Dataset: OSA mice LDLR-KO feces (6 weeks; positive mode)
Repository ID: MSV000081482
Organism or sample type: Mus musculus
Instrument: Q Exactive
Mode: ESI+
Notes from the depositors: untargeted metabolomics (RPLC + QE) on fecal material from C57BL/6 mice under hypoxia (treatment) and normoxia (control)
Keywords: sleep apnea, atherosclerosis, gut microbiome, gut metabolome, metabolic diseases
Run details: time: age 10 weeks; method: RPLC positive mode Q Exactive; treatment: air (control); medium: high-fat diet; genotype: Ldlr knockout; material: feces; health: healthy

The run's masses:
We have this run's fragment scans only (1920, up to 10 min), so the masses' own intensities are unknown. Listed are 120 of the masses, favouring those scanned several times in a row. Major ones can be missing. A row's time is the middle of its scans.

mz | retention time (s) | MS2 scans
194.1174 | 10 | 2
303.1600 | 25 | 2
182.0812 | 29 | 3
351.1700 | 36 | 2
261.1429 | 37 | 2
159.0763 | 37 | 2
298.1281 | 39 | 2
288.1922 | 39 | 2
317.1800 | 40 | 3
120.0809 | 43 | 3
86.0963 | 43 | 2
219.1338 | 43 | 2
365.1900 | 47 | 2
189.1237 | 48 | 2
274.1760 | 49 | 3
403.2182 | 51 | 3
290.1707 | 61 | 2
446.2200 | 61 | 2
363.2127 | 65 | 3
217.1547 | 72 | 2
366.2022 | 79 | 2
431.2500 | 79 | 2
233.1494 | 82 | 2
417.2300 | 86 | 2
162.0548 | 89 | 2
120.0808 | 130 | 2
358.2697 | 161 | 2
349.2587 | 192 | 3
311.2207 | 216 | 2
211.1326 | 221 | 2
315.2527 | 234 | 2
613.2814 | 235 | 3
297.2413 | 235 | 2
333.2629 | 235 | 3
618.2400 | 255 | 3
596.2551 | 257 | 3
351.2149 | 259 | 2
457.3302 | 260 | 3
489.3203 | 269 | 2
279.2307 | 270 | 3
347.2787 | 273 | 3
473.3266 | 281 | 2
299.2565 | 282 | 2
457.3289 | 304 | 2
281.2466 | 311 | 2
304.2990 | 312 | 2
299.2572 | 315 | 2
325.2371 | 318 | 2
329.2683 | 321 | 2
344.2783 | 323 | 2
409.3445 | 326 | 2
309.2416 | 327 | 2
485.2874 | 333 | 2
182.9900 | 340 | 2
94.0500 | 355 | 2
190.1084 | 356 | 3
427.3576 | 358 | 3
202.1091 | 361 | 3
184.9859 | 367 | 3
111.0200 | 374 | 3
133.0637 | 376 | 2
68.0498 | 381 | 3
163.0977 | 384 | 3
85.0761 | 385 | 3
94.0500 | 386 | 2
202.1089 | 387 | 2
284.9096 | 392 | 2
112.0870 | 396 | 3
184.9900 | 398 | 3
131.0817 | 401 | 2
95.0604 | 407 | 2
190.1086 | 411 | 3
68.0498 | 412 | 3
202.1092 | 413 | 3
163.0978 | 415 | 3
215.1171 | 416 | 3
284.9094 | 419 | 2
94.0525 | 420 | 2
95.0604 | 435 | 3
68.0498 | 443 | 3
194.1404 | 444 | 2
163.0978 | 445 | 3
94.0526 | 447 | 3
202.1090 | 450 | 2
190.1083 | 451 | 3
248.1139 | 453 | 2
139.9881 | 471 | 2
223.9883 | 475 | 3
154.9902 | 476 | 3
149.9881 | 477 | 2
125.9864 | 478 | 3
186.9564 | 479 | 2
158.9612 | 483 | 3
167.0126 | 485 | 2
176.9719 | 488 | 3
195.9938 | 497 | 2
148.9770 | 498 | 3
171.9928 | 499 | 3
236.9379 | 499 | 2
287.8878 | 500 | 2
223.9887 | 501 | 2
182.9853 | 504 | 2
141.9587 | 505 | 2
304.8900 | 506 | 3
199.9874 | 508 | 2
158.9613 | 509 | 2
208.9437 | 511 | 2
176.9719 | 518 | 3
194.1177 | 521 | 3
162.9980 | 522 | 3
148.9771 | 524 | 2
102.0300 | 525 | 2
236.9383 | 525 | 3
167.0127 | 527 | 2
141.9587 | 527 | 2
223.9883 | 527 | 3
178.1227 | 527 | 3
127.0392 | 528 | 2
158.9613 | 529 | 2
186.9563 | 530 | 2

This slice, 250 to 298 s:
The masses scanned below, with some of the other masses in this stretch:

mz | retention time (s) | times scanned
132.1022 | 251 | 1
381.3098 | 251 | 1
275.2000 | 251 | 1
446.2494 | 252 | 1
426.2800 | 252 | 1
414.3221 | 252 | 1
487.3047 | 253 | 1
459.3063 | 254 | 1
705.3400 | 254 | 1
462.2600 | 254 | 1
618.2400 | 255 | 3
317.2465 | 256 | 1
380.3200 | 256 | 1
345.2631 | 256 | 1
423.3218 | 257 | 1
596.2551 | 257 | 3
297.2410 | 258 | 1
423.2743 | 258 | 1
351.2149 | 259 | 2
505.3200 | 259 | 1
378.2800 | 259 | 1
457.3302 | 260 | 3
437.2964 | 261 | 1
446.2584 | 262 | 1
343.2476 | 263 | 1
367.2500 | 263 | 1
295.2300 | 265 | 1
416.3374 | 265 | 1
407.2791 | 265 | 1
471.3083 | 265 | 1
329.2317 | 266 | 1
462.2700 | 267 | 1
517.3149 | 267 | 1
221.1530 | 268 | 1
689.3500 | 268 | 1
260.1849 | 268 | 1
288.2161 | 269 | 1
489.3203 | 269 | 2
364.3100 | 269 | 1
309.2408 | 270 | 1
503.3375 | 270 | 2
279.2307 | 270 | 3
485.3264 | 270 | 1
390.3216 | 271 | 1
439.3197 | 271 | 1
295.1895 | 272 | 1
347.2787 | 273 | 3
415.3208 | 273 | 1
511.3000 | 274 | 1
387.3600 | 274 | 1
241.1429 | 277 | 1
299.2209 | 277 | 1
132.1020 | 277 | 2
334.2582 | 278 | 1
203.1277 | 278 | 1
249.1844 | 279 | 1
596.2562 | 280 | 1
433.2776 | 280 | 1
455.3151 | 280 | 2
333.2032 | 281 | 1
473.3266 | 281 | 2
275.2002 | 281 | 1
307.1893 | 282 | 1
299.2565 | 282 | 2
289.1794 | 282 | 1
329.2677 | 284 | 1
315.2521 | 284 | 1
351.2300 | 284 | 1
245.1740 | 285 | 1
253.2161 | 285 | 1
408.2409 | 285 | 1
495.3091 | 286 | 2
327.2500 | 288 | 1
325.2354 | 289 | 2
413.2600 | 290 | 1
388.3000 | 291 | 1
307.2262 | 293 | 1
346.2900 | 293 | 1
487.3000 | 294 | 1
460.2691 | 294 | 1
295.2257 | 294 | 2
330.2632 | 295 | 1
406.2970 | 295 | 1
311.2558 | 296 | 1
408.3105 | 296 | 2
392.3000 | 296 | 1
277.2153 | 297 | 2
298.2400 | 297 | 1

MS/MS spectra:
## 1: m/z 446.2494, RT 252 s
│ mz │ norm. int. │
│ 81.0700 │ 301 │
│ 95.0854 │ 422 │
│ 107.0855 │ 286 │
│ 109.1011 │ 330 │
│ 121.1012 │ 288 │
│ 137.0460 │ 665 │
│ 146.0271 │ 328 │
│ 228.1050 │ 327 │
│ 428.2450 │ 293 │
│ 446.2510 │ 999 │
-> Small ions: 109.1011 C8H13+, 107.0855 C8H11+, 95.0854 C7H11+, 81.0700 C6H9+. Formula: undetermined. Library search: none.

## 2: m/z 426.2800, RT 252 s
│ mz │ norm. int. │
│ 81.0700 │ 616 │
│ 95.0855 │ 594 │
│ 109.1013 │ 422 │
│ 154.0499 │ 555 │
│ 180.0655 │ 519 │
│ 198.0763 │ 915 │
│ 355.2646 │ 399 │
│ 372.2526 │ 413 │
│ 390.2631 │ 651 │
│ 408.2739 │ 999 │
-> Small ions: 109.1013 C8H13+, 95.0855 C7H11+, 81.0700 C6H9+. Formula: undetermined. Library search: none.

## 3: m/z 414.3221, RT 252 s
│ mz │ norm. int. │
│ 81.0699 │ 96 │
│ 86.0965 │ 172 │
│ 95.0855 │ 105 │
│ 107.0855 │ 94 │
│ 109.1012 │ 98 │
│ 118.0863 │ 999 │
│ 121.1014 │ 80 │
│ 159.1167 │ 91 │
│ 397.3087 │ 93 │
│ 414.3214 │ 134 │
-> Small ions: 159.1167 C12H15+, 118.0863 C5H12NO2+, 109.1012 C8H13+, 107.0855 C8H11+, 95.0855 C7H11+, 86.0965 C5H12N+, 81.0699 C6H9+. Often a marker: 86.0965 (leucine or isoleucine immonium); isomers are possible. Formula candidates: C23H44NO5+, score 0.35. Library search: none.

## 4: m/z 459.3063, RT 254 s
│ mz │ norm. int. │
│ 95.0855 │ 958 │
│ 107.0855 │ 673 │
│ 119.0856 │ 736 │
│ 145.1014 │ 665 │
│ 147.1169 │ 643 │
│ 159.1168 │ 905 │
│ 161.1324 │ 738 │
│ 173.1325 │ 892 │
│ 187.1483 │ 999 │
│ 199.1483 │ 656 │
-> Small ions: 173.1325 C13H17+, 161.1324 C12H17+, 159.1168 C12H15+, 147.1169 C11H15+, 145.1014 C11H13+, 119.0856 C9H11+, 107.0855 C8H11+, 95.0855 C7H11+. Formula candidates: C23H43N2O7+, score 0.13. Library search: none.

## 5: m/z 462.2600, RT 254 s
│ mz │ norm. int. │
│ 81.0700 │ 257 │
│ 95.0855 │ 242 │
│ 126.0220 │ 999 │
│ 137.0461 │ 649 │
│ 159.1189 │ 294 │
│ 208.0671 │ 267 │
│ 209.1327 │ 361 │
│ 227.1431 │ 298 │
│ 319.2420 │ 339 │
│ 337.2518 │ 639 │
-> Small ions: 95.0855 C7H11+, 81.0700 C6H9+. Formula: undetermined. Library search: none.

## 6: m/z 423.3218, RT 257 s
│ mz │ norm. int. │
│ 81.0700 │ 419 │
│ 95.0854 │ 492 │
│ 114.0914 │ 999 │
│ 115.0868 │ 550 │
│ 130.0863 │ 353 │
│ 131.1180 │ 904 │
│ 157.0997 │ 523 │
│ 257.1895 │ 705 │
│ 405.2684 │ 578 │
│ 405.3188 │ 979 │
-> Likely formula C24H42N2O4 ([M+H]+, ion C24H43N2O4+). Confidence 0.83.
Peak formulas, by exact mass: m/z 81.0700 C6H9+ | m/z 95.0854 C7H11+ | m/z 114.0914 C6H12NO+ | m/z 115.0868 C5H11N2O+ | m/z 130.0863 C6H12NO2+ | m/z 131.1180 C6H15N2O+

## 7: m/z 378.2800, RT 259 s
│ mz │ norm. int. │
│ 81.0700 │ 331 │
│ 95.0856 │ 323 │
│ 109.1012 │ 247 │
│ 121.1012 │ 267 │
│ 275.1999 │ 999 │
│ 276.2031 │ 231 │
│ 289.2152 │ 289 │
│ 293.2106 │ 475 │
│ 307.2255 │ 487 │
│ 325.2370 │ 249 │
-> Small ions: 109.1012 C8H13+, 95.0856 C7H11+, 81.0700 C6H9+. Formula: undetermined. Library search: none.

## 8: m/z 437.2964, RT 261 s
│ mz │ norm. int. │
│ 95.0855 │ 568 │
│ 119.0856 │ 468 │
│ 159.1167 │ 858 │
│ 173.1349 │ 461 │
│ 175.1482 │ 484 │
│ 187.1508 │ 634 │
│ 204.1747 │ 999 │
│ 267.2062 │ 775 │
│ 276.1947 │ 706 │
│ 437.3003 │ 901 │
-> Small ions: 159.1167 C12H15+, 119.0856 C9H11+, 95.0855 C7H11+. Formula: undetermined. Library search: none.

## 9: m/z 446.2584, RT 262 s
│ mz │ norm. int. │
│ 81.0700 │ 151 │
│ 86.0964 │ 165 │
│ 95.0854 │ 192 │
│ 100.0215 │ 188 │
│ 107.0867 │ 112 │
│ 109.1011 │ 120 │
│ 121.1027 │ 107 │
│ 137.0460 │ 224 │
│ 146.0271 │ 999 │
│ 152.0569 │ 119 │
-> Small ions: 109.1011 C8H13+, 107.0867 C8H11+, 95.0854 C7H11+, 86.0964 C5H12N+, 81.0700 C6H9+. Often a marker: 86.0964 (leucine or isoleucine immonium); isomers are possible. Formula: undetermined. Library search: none.

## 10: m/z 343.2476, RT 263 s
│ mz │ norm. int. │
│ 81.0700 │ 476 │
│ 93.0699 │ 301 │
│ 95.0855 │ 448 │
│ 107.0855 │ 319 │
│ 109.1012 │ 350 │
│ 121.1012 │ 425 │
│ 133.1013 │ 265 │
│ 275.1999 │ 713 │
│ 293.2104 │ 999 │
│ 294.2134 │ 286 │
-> Small ions: 133.1013 C10H13+, 109.1012 C8H13+, 107.0855 C8H11+, 95.0855 C7H11+, 93.0699 C7H9+, 81.0700 C6H9+. Formula: undetermined. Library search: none.

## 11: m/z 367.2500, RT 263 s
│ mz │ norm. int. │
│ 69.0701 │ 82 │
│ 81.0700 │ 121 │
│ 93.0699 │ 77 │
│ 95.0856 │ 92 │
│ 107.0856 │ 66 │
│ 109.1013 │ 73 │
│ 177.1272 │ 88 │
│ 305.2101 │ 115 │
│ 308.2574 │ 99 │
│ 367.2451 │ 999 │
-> Small ions: 109.1013 C8H13+, 107.0856 C8H11+, 95.0856 C7H11+, 93.0699 C7H9+, 81.0700 C6H9+, 69.0701 C5H9+. Formula: undetermined. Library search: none.

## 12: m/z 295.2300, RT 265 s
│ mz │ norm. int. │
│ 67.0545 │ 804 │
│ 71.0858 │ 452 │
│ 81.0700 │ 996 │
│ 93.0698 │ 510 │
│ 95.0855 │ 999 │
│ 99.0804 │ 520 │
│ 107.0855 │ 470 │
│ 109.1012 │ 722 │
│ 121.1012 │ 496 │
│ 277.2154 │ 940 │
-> Small ions: 95.0855 C7H11+, 93.0698 C7H9+, 81.0700 C6H9+, 71.0858 C5H11+, 67.0545 C5H7+. Formula: undetermined. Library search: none.

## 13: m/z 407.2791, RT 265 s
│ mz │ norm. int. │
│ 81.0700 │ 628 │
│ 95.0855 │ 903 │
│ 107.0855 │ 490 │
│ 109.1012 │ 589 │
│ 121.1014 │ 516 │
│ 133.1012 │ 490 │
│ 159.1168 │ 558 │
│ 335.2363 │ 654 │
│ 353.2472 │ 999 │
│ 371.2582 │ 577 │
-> Precursor loses 2 H2O to 371.2582, 3 H2O to 353.2472. Small ions: 159.1168 C12H15+, 133.1012 C10H13+, 109.1012 C8H13+, 107.0855 C8H11+, 95.0855 C7H11+, 81.0700 C6H9+. Formula: undetermined. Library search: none.

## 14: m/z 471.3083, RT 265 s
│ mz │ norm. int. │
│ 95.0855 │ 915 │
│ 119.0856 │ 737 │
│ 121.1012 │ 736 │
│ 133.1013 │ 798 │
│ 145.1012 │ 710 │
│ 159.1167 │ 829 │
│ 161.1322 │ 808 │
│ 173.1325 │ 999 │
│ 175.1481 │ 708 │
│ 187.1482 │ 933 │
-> Composition C29H43O5+; not identified further. This scan alone may not settle the call. Confidence 0.98.
Peak formulas, by exact mass: m/z 95.0855 C7H11+ | m/z 119.0856 C9H11+ | m/z 133.1013 C10H13+ | m/z 145.1012 C11H13+ | m/z 159.1167 C12H15+ | m/z 161.1322 C12H17+ | m/z 173.1325 C13H17+ | m/z 175.1481 C13H19+ | m/z 187.1482 C14H19+

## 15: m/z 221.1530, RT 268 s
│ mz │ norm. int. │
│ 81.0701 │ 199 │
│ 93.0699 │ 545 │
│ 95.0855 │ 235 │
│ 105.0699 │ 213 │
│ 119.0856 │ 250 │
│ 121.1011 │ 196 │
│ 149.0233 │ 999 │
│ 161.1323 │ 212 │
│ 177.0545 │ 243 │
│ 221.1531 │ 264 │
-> Composition C14H21O2+; not identified further. Confidence 0.99.
Peak formulas, by exact mass: m/z 81.0701 C6H9+ (loss of C8H12O2) | m/z 93.0699 C7H9+ (loss of C7H12O2) | m/z 95.0855 C7H11+ (loss of C7H10O2) | m/z 105.0699 C8H9+ (loss of C6H12O2) | m/z 119.0856 C9H11+ (loss of C5H10O2) | m/z 161.1323 C12H17+ (loss of C2H4O2) | m/z 221.1531 C14H21O2+ precursor

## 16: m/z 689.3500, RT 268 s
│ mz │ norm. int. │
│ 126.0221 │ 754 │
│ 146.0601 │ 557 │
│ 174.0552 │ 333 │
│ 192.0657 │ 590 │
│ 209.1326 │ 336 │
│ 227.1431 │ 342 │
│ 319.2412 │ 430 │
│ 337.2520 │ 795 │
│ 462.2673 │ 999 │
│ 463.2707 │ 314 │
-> Best ion formula, uncertain: C36H53N2O9S+. Confidence 0.59.
Peak formulas, by exact mass: m/z 126.0221 C2H8NO3S+ | m/z 146.0601 C9H8NO+ | m/z 174.0552 C10H8NO2+ | m/z 192.0657 C10H10NO3+ | m/z 227.1431 C16H19O+

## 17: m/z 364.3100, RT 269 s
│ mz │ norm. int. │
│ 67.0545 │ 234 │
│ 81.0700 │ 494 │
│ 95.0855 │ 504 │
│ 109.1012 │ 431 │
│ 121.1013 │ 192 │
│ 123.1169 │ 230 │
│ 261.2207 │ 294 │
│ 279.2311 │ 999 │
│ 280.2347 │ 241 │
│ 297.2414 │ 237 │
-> Small ions: 123.1169 C9H15+, 109.1012 C8H13+, 95.0855 C7H11+, 81.0700 C6H9+, 67.0545 C5H7+. Formula: undetermined. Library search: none.

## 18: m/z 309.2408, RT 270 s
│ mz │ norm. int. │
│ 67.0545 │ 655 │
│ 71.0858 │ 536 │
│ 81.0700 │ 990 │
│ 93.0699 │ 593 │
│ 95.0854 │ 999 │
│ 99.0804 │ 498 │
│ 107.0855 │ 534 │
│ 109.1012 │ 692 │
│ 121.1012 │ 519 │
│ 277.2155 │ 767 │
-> A weak lead: FA 18:3;O methyl ester, C19H32O3, [M+H]+. Confidence 0.63.
Peak formulas, by exact mass: m/z 67.0545 C5H7+ | m/z 71.0858 C5H11+ | m/z 81.0700 C6H9+ | m/z 93.0699 C7H9+ | m/z 95.0854 C7H11+ | m/z 99.0804 C6H11O+ | m/z 107.0855 C8H11+ | m/z 109.1012 C8H13+ | m/z 277.2155 C18H29O2+ (loss of CH4O)

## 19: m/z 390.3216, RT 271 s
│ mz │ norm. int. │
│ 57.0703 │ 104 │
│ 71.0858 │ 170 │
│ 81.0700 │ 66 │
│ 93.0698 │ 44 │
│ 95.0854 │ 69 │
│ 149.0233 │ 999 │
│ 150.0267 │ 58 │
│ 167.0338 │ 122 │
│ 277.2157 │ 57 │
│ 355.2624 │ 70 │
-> Small ions: 95.0854 C7H11+, 81.0700 C6H9+, 71.0858 C5H11+, 57.0703 C4H9+. Formula: undetermined. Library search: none.

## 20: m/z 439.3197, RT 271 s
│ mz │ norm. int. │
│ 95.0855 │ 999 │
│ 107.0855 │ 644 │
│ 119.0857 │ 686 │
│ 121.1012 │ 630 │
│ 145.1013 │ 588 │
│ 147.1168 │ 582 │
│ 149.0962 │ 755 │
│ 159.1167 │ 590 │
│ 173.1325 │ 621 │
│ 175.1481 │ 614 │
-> Small ions: 173.1325 C13H17+, 159.1167 C12H15+, 147.1168 C11H15+, 145.1013 C11H13+, 119.0857 C9H11+, 107.0855 C8H11+, 95.0855 C7H11+. Formula candidates: C24H43N2O5+, score 0.11. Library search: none.

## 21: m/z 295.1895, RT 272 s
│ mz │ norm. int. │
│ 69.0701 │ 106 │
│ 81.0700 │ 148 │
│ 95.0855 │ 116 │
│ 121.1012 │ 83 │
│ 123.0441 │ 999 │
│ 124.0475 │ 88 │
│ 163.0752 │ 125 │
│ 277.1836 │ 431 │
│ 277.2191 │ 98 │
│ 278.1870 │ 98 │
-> Likely formula C17H26O4 ([M+H]+, ion C17H27O4+). Confidence 0.89.
Structure candidates for C17H26O4 [M+H]+, most likely first: O=C(O)CCCCCCCCCCc1cc(O)cc(O)c1 (in silico): 17% | 11-(3,4-dihydroxyphenyl)undecanoic acid, O=C(O)CCCCCCCCCCc1ccc(O)c(O)c1: 8% | something else: 75%
Peak formulas, by exact mass: m/z 69.0701 C5H9+ | m/z 81.0700 C6H9+ | m/z 95.0855 C7H11+ | m/z 123.0441 C7H7O2+ (loss of C10H20O2) | m/z 163.0752 C10H11O2+ (loss of C7H16O2)

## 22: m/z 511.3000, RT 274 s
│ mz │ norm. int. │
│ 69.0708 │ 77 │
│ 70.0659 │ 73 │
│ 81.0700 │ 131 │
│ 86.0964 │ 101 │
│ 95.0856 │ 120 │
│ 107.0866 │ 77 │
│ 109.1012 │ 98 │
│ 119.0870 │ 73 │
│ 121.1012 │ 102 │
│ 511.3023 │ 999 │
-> Small ions: 109.1012 C8H13+, 107.0866 C8H11+, 95.0856 C7H11+, 86.0964 C5H12N+, 81.0700 C6H9+, 70.0659 C4H8N+, 69.0708 C5H9+. Often a marker: 86.0964 (leucine or isoleucine immonium), 70.0659 (proline immonium); isomers are possible. Formula: undetermined. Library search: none.

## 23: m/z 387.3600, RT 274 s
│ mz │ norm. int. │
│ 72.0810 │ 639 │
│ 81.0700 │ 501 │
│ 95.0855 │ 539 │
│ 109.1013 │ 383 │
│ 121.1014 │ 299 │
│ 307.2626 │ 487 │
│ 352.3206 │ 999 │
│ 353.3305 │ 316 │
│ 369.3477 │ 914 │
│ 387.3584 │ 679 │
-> Precursor loses H2O to 369.3477. Small ions: 109.1013 C8H13+, 95.0855 C7H11+, 81.0700 C6H9+, 72.0810 C4H10N+. Formula candidates: C22H47N2O3+, score 0.14. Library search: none.

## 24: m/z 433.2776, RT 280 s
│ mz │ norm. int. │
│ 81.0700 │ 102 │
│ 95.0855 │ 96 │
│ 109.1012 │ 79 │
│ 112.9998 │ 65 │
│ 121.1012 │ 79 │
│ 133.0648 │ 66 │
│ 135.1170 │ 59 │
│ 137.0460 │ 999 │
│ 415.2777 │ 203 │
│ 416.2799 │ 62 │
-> Likely formula C23H36N4O4 ([M+H]+, ion C23H37N4O4+). Confidence 0.77.
Peak formulas, by exact mass: m/z 81.0700 C6H9+ | m/z 95.0855 C7H11+ | m/z 109.1012 C8H13+ | m/z 133.0648 C9H9O+ | m/z 135.1170 C10H15+ | m/z 137.0460 C5H5N4O+

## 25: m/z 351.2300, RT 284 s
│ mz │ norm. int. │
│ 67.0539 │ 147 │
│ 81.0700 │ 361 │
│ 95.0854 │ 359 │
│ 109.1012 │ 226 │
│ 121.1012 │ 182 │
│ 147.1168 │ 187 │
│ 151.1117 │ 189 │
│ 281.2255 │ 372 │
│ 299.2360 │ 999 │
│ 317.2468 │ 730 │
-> Best ion formula, uncertain: C24H31O2+. Possibly formed in the source. Confidence 0.50.
Peak formulas, by exact mass: m/z 67.0539 C5H7+ | m/z 81.0700 C6H9+ | m/z 95.0854 C7H11+ | m/z 109.1012 C8H13+ | m/z 147.1168 C11H15+ | m/z 151.1117 C10H15O+ | m/z 281.2255 C21H29+ (loss of C3H2O2)

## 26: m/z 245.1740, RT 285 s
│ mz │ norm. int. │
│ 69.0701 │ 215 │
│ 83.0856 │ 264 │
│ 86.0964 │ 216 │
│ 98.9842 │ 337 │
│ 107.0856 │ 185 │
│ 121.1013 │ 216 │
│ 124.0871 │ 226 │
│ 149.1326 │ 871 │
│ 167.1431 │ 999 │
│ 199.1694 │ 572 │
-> Precursor loses CH2O2 to 199.1694. Small ions: 86.0964 C5H12N+, 83.0856 C6H11+, 69.0701 C5H9+. Often a marker: 86.0964 (leucine or isoleucine immonium); isomers are possible. Formula: undetermined. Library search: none.

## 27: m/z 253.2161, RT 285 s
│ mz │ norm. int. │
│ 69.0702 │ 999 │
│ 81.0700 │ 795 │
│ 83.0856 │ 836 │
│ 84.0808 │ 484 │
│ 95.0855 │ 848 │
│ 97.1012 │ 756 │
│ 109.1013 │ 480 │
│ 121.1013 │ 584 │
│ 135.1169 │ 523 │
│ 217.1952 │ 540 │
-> Precursor loses 2 H2O to 217.1952. Small ions: 135.1169 C10H15+, 109.1013 C8H13+, 97.1012 C7H13+, 95.0855 C7H11+, 83.0856 C6H11+, 81.0700 C6H9+, 69.0702 C5H9+. Formula: undetermined. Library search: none.

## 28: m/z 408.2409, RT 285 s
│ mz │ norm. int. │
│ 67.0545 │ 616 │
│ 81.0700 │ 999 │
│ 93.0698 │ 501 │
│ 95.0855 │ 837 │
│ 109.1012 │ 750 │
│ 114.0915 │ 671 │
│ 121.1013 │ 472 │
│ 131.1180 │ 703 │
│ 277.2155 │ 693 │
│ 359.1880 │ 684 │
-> Best ion formula, uncertain: C19H38NO6S+. Confidence 0.79.
Peak formulas, by exact mass: m/z 67.0545 C5H7+ | m/z 81.0700 C6H9+ | m/z 93.0698 C7H9+ | m/z 95.0855 C7H11+ | m/z 109.1012 C8H13+ | m/z 277.2155 C18H29O2+ | m/z 359.1880 C18H31O5S+

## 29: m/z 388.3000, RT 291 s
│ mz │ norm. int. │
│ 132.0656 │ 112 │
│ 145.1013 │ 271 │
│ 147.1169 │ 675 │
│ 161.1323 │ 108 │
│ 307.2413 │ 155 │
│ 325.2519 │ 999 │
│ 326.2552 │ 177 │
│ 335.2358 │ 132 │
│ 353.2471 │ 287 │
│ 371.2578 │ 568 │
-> Small ions: 161.1323 C12H17+, 147.1169 C11H15+, 145.1013 C11H13+, 132.0656 C5H10NO3+. Formula: undetermined. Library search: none.

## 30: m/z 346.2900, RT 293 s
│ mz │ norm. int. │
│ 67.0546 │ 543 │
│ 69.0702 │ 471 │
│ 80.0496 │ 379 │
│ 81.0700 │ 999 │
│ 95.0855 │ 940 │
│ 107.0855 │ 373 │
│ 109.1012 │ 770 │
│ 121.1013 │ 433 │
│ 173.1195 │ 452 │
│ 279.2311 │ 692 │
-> Small ions: 109.1012 C8H13+, 107.0855 C8H11+, 95.0855 C7H11+, 81.0700 C6H9+, 80.0496 C5H6N+, 69.0702 C5H9+, 67.0546 C5H7+. Formula: undetermined. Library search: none.

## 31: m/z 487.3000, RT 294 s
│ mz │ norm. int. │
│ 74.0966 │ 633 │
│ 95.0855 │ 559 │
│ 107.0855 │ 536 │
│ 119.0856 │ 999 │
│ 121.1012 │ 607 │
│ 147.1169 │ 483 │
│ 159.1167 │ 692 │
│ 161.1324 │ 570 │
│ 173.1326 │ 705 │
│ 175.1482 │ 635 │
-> Small ions: 173.1326 C13H17+, 161.1324 C12H17+, 159.1167 C12H15+, 147.1169 C11H15+, 119.0856 C9H11+, 107.0855 C8H11+, 95.0855 C7H11+, 74.0966 C4H12N+. Formula candidates: C24H43N2O8+, score 0.12. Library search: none.

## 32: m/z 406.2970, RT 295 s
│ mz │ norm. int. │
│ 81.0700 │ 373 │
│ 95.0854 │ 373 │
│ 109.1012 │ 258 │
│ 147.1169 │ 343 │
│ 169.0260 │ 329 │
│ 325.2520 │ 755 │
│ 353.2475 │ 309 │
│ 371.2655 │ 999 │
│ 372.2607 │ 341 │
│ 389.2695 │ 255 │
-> Precursor loses NH3 to 389.2695. Small ions: 147.1169 C11H15+, 109.1012 C8H13+, 95.0854 C7H11+, 81.0700 C6H9+. Formula: undetermined. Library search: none.

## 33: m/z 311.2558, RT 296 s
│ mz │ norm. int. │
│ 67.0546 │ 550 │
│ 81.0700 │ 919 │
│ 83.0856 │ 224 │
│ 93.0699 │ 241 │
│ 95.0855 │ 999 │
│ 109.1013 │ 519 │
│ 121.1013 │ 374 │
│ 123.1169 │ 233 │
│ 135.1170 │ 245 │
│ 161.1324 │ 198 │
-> Composition C19H35O3+; not identified further. This scan alone may not settle the call. Confidence 0.91.
Peak formulas, by exact mass: m/z 67.0546 C5H7+ | m/z 81.0700 C6H9+ | m/z 83.0856 C6H11+ | m/z 93.0699 C7H9+ | m/z 95.0855 C7H11+ | m/z 109.1013 C8H13+ | m/z 123.1169 C9H15+ (loss of C10H20O3) | m/z 135.1170 C10H15+ (loss of C9H20O3) | m/z 161.1324 C12H17+

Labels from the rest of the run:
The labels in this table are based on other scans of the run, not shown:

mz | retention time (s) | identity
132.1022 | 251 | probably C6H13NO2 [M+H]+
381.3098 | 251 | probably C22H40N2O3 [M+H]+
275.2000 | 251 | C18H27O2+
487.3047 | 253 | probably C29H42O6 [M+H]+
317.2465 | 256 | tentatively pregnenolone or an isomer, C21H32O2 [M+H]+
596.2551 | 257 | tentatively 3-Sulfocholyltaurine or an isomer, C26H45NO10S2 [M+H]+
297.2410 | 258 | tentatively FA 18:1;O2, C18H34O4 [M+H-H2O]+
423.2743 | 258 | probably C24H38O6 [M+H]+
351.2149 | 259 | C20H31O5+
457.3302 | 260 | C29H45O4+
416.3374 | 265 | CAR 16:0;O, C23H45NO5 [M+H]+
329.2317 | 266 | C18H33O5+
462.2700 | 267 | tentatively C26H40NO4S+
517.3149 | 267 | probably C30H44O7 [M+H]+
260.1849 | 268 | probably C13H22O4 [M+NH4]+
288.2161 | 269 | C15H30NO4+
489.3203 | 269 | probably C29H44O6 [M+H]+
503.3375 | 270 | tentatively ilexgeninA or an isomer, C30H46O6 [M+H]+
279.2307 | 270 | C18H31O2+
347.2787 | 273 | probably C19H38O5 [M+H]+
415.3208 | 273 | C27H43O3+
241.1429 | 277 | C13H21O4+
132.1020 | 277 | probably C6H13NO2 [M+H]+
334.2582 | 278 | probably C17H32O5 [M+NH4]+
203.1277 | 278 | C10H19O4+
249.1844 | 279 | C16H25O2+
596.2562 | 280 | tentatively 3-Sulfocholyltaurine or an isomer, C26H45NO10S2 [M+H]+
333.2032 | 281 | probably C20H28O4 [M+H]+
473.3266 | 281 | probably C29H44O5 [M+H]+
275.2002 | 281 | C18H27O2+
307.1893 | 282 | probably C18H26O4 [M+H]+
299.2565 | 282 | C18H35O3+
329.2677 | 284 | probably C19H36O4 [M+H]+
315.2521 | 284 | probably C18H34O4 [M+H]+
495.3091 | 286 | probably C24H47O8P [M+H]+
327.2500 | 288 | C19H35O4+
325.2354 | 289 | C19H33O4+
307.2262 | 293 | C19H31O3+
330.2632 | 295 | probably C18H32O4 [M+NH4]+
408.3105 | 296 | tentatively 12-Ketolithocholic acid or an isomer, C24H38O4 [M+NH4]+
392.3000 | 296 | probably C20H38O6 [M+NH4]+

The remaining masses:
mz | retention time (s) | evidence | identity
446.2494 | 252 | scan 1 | not assigned
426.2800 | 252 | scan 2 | not assigned
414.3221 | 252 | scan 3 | not assigned
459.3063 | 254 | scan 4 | not assigned
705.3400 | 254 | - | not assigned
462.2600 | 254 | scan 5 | not assigned
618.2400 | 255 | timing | probably [M+Na]+ of the molecule that gives 596.2551 (tentatively 3-Sulfocholyltaurine or an isomer)
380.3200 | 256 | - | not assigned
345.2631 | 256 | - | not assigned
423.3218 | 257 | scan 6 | probably C24H42N2O4 [M+H]+
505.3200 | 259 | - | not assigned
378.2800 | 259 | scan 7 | not assigned
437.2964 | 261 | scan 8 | not assigned
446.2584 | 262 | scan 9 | not assigned
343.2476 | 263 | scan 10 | not assigned
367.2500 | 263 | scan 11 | not assigned
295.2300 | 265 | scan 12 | not assigned
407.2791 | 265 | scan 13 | not assigned
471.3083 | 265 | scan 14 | probably C29H43O5+
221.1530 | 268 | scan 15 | C14H21O2+
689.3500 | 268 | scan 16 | tentatively C36H53N2O9S+
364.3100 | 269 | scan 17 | not assigned
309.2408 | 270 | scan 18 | tentatively FA 18:3;O methyl ester, C19H32O3 [M+H]+
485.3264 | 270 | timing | probably [M+H-H2O]+ of the molecule that gives 503.3375 (tentatively ilexgeninA or an isomer)
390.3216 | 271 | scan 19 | not assigned
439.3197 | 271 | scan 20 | not assigned
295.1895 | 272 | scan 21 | probably C17H26O4 [M+H]+
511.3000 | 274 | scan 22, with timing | probably [M+Na]+ of the molecule that gives 489.3203 (C29H44O6)
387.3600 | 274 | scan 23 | not assigned
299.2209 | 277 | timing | probably [M+H-H2O]+ of the molecule that gives 334.2582 (C17H32O5)
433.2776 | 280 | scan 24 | probably C23H36N4O4 [M+H]+
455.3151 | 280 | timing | probably [M+H-H2O]+ of the molecule that gives 473.3266 (C29H44O5)
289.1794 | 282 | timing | probably [M+H-H2O]+ of the molecule that gives 307.1893 (C18H26O4)
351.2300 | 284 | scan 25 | tentatively C24H31O2+
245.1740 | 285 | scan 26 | not assigned
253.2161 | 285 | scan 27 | not assigned
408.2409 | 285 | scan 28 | tentatively C19H38NO6S+
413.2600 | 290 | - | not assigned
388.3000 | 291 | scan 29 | not assigned
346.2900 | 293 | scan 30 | not assigned
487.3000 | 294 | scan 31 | not assigned
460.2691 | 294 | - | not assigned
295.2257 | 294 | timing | probably [M+H-H2O]+ of the molecule that gives 330.2632 (C18H32O4)
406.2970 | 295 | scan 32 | not assigned
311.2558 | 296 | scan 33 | probably C19H35O3+
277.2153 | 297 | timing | probably [M+H-2H2O]+ of the molecule that gives 330.2632 (C18H32O4)
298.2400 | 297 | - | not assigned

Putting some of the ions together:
- At 257 s, 2 masses probably come from one molecule, tentatively 3-Sulfocholyltaurine or an isomer (C26H45NO10S2): 596.2551 [M+H]+ and 618.2400 [M+Na]+.
- At 269 s, 2 masses probably come from one molecule, C29H44O6: 489.3203 [M+H]+ and 511.3000 [M+Na]+.
- At 270 s, 2 masses probably come from one molecule, tentatively ilexgeninA or an isomer (C30H46O6): 503.3375 [M+H]+ and 485.3264 [M+H-H2O]+.
- At 278 s, 2 masses probably come from one molecule, C17H32O5: 334.2582 [M+NH4]+ and 299.2209 [M+H-H2O]+.
- At 281 s, 2 masses probably come from one molecule, C29H44O5: 473.3266 [M+H]+ and 455.3151 [M+H-H2O]+.
- At 282 s, 2 masses probably come from one molecule, C18H26O4: 307.1893 [M+H]+ and 289.1794 [M+H-H2O]+.
- At 295 s, 3 masses probably come from one molecule, C18H32O4: 330.2632 [M+NH4]+, 295.2257 [M+H-H2O]+ and 277.2153 [M+H-2H2O]+.